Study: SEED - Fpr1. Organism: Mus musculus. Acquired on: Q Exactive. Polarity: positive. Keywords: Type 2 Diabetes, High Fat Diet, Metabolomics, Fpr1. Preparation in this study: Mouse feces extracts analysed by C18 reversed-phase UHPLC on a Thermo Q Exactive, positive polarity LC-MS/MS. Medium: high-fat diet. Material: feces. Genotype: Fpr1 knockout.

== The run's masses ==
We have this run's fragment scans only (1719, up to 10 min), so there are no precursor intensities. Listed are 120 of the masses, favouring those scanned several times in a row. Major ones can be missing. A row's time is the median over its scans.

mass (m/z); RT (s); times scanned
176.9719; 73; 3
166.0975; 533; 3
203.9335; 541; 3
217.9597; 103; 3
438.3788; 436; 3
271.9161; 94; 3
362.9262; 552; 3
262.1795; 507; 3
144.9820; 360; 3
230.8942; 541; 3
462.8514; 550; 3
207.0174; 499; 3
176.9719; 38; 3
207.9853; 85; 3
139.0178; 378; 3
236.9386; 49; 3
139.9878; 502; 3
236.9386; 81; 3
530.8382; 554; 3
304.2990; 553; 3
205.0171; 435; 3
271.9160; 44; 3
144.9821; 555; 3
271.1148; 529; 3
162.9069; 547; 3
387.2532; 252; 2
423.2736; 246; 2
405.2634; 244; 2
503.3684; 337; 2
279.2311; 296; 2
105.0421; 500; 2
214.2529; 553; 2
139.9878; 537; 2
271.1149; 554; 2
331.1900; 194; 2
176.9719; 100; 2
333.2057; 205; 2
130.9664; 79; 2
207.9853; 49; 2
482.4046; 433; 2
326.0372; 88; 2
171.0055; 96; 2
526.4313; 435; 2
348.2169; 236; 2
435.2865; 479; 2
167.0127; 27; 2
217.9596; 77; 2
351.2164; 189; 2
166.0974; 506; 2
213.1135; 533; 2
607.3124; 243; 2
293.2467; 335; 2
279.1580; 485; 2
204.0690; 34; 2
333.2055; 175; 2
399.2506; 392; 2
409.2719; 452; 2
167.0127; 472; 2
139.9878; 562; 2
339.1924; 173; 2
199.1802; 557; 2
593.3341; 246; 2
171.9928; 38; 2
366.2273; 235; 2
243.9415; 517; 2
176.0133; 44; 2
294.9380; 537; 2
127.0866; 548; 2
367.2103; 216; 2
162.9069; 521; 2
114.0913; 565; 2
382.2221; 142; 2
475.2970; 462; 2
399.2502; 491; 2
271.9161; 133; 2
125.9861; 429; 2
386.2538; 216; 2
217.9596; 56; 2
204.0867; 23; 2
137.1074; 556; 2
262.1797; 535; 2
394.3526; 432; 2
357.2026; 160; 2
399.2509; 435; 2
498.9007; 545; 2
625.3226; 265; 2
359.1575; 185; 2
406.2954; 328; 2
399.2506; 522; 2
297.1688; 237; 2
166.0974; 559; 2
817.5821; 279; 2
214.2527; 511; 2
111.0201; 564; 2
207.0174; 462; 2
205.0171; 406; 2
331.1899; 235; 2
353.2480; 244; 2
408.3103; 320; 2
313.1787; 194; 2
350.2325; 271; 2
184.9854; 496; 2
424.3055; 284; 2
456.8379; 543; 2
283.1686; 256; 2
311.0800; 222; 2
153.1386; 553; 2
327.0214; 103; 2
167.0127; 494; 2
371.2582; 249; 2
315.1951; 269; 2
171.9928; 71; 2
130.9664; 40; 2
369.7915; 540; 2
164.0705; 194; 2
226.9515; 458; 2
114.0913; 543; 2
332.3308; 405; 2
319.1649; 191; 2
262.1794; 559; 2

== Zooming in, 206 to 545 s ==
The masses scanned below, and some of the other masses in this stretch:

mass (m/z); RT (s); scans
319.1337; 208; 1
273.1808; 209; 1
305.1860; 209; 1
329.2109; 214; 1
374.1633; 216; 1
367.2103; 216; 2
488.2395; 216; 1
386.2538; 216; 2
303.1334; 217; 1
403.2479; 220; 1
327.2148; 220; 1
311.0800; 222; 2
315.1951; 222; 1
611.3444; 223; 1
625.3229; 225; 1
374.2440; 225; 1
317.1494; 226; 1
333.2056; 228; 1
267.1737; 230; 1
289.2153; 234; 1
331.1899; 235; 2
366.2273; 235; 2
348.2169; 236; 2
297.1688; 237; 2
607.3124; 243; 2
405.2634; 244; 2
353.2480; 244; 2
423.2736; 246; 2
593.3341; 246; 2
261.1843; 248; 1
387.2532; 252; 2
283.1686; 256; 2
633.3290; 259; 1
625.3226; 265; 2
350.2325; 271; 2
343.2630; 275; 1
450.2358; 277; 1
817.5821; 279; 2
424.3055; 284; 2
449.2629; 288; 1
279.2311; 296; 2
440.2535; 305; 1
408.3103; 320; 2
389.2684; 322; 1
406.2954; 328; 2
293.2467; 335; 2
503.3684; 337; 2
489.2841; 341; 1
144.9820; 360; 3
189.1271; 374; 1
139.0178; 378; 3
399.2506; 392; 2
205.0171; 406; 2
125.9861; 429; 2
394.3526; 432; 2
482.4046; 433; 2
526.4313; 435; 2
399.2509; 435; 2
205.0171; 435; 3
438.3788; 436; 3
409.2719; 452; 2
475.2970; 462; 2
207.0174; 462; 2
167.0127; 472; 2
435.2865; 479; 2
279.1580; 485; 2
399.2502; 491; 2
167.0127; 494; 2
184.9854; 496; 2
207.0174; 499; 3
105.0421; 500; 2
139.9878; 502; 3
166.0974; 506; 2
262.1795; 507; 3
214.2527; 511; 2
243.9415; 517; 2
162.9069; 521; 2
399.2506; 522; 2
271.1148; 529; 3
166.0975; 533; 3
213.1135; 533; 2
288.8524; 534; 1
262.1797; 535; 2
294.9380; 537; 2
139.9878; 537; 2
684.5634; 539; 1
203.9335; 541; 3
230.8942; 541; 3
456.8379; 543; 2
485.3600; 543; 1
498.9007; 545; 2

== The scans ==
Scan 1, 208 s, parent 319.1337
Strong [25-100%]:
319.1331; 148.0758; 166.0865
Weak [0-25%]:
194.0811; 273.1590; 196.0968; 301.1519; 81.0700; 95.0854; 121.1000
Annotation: Fragments with one fitting formula: 95.0854 C7H11+, 81.0700 C6H9+.

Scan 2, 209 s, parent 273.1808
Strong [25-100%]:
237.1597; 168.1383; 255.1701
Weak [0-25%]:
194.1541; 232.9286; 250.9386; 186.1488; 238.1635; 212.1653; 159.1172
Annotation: Ion formula C13H25N2O4+; adduct and structure open.

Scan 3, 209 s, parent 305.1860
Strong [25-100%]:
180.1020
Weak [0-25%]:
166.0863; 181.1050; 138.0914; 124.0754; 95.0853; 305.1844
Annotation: Ion formula C17H25N2O3+; adduct and structure open.

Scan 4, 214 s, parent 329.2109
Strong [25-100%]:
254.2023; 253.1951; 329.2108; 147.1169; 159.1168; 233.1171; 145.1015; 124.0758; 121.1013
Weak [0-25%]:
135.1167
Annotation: Ion formula C21H29O3+; adduct and structure open. Likely class: Steroids and steroid derivatives.

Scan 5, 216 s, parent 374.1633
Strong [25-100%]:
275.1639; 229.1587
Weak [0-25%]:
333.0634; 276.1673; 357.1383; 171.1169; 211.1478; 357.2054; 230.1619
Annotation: Fragment formulas: 357.1383 C17H25O6S+, 275.1639 C17H23O3+, 229.1587 C16H21O+. Likely formula C17H24O6S ([M+NH4]+, ion C17H28NO6S+).

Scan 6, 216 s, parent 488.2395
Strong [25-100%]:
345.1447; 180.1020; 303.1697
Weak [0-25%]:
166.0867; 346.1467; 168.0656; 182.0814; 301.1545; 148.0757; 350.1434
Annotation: Fragments with one fitting formula: 168.0656 C8H10NO3+, 166.0867 C9H12NO2+.

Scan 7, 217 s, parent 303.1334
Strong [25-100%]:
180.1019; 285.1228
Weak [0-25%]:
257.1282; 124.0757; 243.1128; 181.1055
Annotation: Assigned product ions: 285.1228 C16H17N2O3+, 257.1282 C15H17N2O2+, 180.1019 C10H14NO2+, 124.0757 C7H10NO+. Ion formula C16H19N2O4+; adduct and structure open.

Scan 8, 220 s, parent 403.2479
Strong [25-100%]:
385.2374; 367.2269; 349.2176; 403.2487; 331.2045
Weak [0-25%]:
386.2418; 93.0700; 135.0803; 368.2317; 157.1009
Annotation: Ion formula C24H35O5+; adduct and structure open. Likely class: Steroids and steroid derivatives.

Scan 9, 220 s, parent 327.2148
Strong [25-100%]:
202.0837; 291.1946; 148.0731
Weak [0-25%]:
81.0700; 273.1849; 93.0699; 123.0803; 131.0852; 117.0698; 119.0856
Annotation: Fragments: 291.1946 C18H27O3+, 273.1849 C18H25O2+, 93.0699 C7H9+, 81.0700 C6H9+. Ion formula C18H31O5+; adduct and structure open.

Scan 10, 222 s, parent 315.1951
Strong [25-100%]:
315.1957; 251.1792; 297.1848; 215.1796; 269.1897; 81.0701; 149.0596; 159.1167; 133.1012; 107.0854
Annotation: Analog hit: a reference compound | CC1(C(=O)O)CCCC2(C)C1CCC13CC(CCC21)C1(CO)OC31 | [M+H-H2O]+ | delta -2.0157 | -H2. That gives C20H27O3+. The scaffold is a hypothesis.

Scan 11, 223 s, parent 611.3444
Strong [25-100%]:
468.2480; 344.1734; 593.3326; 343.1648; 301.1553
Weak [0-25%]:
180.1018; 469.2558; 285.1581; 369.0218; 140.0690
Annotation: Likely formula C33H46N4O7 ([M+H]+, ion C33H47N4O7+). Likely class: Tetrapyrroles and derivatives.

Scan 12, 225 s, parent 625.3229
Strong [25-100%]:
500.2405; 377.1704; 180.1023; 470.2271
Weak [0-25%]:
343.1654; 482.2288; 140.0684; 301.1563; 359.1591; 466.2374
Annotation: Fragments: 470.2271 C25H32N3O6+, 377.1704 C19H25N2O6+, 343.1654 C19H23N2O4+, 180.1023 C10H14NO2+. Likely formula C33H44N4O8 ([M+H]+, ion C33H45N4O8+). Likely class: Tetrapyrroles and derivatives.

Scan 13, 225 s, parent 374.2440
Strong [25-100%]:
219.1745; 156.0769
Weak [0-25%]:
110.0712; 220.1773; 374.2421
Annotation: Fragments: 219.1745 C15H23O+, 156.0769 C6H10N3O2+, 110.0712 C5H8N3+. Likely formula C21H31N3O3 ([M+H]+, ion C21H32N3O3+). Likely class: Carboxylic acids and derivatives.
Chance of each structure for C21H31N3O3 [M+H]+:
- CC(C)(C)c1cc(CNC(Cc2cnc[nH]2)C(=O)O)cc(C(C)(C)C)c1O (in silico), p=0.20
- other, p=0.80

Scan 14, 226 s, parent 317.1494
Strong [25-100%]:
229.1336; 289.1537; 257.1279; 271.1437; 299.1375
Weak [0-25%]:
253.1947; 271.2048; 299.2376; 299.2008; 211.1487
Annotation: Fragments: 289.1537 C16H21N2O3+, 229.1336 C14H17N2O+. Ion formula C17H21N2O4+; adduct and structure open.

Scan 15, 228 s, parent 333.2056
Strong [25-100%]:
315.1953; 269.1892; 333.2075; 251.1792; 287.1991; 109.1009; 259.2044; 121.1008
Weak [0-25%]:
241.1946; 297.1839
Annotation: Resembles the [M+H-H2O]+ spectrum of 12,15-dihydroxy-7-methyl-8-oxabicyclo[11.3.0]hexadeca-2,10-dien-9-one (CC1CCCC=CC2CC(O)CC2C(O)C=CC(=O)O1, m/z 263.1642); the precursor differs by +C4H6O. That gives C20H29O4+. The formula is firmer than the structure.

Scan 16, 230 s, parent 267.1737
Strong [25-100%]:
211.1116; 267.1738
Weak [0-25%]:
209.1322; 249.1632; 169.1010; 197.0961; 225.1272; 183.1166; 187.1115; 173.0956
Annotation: Assigned product ions: 211.1116 C15H15O+, 209.1322 C16H17+. Ion formula C19H23O+; adduct and structure open.

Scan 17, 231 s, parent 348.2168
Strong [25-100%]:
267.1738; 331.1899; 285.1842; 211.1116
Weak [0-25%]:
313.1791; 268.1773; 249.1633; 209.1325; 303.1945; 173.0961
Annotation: Peaks explained: 331.1899 C20H27O4+, 313.1791 C20H25O3+, 303.1945 C19H27O3+, 285.1842 C19H25O2+, 267.1738 C19H23O+, 249.1633 C19H21+. Likely formula C20H26O4 ([M+NH4]+, ion C20H30NO4+).
Chance of each structure for C20H26O4 [M+NH4]+:
- C=C(CO)c1ccc2c(c1)C(O)CC1C(C)(C(=O)O)CCCC21C, p=0.07
- 15-Hydroxy-7-oxodehydroabietic acid, CC(C)(O)c1ccc2c(c1)C(=O)CC1C(C)(C(=O)O)CCCC21C, p=0.03
- other, p=0.90

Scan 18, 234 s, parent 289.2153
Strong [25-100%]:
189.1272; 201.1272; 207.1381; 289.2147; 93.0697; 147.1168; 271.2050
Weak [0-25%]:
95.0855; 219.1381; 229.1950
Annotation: Ion formula C19H29O2+; adduct and structure open.

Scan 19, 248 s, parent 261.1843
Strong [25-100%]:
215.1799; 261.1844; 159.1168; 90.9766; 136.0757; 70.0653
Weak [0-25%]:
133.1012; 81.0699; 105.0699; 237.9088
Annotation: Neutral losses: CH2O2 to 215.1799. Fragments with one fitting formula: 159.1168 C12H15+, 133.1012 C10H13+, 105.0699 C8H9+, 81.0699 C6H9+, 70.0653 C4H8N+.

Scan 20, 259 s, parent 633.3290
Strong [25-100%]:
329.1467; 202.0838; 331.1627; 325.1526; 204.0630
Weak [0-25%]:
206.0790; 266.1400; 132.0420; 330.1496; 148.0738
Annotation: Best ion formula, uncertain: C33H46N4NaO7+. Another ion of the same compound would help confirm this.

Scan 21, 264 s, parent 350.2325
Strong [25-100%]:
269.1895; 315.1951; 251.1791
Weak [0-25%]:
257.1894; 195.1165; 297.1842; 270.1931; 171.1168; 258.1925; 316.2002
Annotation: Neutral losses: H2O + NH3 to 315.1951. [M+NH4]+ of C20H28O4; a weak lead is CC(C)(O)c1ccc2c(c1)C(O)CC1C(C)(C(=O)O)CCCC21C or something close to it.
Chance of each structure for C20H28O4 [M+NH4]+:
- CC(C)(O)c1ccc2c(c1)C(O)CC1C(C)(C(=O)O)CCCC21C, p=0.20
- CC(CO)c1ccc2c(c1)C(O)CC1C(C)(C(=O)O)CCCC21C, p=0.12
- 1beta,7beta-Dihydroxydehydroabietic acid, CC(C)c1ccc2c(c1)C(O)CC1C(C)(C(=O)O)CCC(O)C21C, p=0.04
- other, p=0.64

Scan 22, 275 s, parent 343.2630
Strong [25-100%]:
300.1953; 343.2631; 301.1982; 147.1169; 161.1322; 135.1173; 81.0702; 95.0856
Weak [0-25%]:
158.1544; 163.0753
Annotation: Ion formula C23H35O2+; adduct and structure open.

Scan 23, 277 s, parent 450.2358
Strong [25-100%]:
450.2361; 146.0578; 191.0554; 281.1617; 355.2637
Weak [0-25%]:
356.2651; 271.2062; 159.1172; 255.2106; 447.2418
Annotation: Fragments with one fitting formula: 159.1172 C12H15+.

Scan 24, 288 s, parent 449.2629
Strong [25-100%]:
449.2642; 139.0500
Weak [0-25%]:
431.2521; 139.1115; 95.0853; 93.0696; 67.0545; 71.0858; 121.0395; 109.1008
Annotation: Neutral losses: H2O to 431.2521. Ranked ion formulas (unconfirmed): C24H37N2O6+, score 0.59. If right, neutral C24H36N2O6, [M+H]+. If C24H37N2O6+: fragment formulas: 431.2521 C24H35N2O5+, 139.1115 C9H15O+, 139.0500 C6H7N2O2+, 95.0853 C7H11+.

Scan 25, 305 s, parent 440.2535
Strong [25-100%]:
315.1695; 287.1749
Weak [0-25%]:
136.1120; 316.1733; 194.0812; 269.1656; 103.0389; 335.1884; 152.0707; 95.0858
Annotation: Fragments with one fitting formula: 152.0707 C8H10NO2+, 136.1120 C9H14N+, 103.0389 C4H7O3+, 95.0858 C7H11+. Ranked ion formulas (unconfirmed): C25H34N3O4+, score 0.70. If right, neutral C25H33N3O4, [M+H]+.

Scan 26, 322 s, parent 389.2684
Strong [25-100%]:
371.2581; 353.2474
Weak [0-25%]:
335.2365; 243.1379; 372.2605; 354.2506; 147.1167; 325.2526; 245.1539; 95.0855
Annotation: Neutral losses: H2O to 371.2581, 2 H2O to 353.2474, 3 H2O to 335.2365, CH2O2 + H2O to 325.2526. Ion formula C24H37O4+; adduct and structure open. Likely class: Steroids and steroid derivatives. This scan alone may not settle the call.

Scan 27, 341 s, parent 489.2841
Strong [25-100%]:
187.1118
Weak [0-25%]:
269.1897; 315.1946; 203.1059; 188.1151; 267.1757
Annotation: Fragments: 315.1946 C20H27O3+, 269.1897 C19H25O+, 203.1059 C13H15O2+, 187.1118 C13H15O+. Best ion formula, uncertain: C28H41O7+.

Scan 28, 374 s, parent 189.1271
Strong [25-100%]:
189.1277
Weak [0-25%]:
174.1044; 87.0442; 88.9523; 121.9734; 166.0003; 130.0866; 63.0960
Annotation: Best ion formula, uncertain: C13H17O+. May be an in-source fragment.

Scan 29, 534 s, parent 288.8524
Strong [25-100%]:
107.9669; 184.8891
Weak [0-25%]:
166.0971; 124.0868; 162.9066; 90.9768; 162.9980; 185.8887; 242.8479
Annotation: Reads as inorganic or metal-containing ion.

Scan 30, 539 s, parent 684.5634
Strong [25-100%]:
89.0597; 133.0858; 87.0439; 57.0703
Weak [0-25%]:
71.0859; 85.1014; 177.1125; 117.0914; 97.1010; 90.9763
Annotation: [M+NH4]+ of C36H74O10; a weak lead is CCCCCCCCCCCCCCCCCCOCCOCCOCCOCCOCCOCCOCCOCCOCCO or something close to it. Likely class: Organooxygen compounds.

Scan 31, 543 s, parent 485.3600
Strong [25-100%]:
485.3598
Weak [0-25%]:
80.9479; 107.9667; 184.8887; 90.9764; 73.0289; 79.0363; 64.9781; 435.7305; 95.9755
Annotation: Best ion formula, uncertain: C26H54KO5+. Another ion of the same compound would help confirm this.

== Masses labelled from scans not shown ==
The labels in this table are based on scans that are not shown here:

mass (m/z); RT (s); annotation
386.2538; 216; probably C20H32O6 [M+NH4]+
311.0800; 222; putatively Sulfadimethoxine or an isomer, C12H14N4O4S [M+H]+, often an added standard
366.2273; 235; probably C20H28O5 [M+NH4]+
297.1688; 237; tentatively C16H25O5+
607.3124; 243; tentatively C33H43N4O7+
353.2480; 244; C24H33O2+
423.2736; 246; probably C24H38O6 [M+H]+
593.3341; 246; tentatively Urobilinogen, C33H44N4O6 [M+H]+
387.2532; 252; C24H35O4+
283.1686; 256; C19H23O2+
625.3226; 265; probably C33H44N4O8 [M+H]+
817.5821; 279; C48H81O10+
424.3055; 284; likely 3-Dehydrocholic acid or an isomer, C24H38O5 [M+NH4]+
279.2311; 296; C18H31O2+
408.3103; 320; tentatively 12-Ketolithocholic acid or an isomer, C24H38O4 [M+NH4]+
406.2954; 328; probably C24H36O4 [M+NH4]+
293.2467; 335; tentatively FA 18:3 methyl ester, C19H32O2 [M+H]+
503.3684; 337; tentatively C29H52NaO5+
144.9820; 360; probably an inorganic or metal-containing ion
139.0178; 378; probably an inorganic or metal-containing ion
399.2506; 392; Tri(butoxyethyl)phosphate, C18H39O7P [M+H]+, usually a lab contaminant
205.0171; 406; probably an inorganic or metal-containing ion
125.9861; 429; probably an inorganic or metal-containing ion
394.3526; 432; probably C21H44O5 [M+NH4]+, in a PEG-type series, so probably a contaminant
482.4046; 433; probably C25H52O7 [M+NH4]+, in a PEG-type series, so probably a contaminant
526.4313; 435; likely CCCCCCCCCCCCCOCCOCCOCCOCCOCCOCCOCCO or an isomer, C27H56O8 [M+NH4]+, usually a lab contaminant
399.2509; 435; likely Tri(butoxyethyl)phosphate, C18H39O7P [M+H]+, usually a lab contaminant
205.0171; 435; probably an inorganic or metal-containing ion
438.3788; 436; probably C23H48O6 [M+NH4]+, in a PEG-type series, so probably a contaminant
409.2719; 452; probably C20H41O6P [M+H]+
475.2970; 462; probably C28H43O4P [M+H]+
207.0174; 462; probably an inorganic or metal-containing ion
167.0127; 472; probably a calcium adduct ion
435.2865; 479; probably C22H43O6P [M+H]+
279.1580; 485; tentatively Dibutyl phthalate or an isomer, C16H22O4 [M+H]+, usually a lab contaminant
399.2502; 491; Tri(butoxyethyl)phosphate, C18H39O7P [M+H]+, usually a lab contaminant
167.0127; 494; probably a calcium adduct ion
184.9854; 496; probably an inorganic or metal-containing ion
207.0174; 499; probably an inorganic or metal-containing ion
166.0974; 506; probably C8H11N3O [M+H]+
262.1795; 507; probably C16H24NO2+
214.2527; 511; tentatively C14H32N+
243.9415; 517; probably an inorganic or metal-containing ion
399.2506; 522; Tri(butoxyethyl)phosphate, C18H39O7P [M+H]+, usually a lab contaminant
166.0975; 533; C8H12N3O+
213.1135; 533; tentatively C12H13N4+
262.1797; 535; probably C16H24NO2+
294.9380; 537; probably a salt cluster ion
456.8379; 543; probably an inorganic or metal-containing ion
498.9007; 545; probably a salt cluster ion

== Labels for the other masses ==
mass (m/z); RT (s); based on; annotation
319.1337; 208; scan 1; unassigned
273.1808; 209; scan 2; C13H25N2O4+
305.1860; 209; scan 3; C17H25N2O3+
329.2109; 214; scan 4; C21H29O3+
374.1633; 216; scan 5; probably C17H24O6S [M+NH4]+
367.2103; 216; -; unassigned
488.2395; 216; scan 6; unassigned
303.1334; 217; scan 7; C16H19N2O4+
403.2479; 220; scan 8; C24H35O5+
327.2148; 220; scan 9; C18H31O5+
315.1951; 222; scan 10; C20H27O3+
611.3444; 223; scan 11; probably C33H46N4O7 [M+H]+
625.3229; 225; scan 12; probably C33H44N4O8 [M+H]+
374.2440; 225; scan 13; probably C21H31N3O3 [M+H]+
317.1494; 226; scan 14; C17H21N2O4+
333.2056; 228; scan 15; C20H29O4+
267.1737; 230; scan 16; C19H23O+
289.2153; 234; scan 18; C19H29O2+
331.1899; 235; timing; probably [M+H-H2O]+ of the molecule that gives 366.2273 (C20H28O5)
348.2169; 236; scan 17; probably C20H26O4 [M+NH4]+
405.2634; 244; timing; probably [M+H-H2O]+ of the molecule that gives 423.2736 (C24H38O6)
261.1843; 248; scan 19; unassigned
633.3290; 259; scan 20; tentatively C33H46N4NaO7+
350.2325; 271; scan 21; tentatively CC(C)(O)c1ccc2c(c1)C(O)CC1C(C)(C(=O)O)CCCC21C or an isomer, C20H28O4 [M+NH4]+
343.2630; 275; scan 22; C23H35O2+
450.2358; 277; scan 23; unassigned
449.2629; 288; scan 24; unassigned
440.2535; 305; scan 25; unassigned
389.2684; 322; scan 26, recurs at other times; probably C24H37O4+ (perhaps background, or a peak's tail)
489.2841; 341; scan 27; tentatively C28H41O7+
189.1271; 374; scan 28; tentatively C13H17O+
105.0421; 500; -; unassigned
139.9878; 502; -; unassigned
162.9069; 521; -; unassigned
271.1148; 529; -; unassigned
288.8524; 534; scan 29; probably an inorganic or metal-containing ion
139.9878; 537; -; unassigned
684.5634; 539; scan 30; tentatively CCCCCCCCCCCCCCCCCCOCCOCCOCCOCCOCCOCCOCCOCCOCCO or an isomer, C36H74O10 [M+NH4]+, usually a lab contaminant
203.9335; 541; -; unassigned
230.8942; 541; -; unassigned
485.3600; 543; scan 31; tentatively C26H54KO5+

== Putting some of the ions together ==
- At 235 s, 2 masses probably come from one molecule, C20H28O5: 366.2273 [M+NH4]+ and 331.1899 [M+H-H2O]+.
- At 246 s, 2 masses probably come from one molecule, C24H38O6: 423.2736 [M+H]+ and 405.2634 [M+H-H2O]+.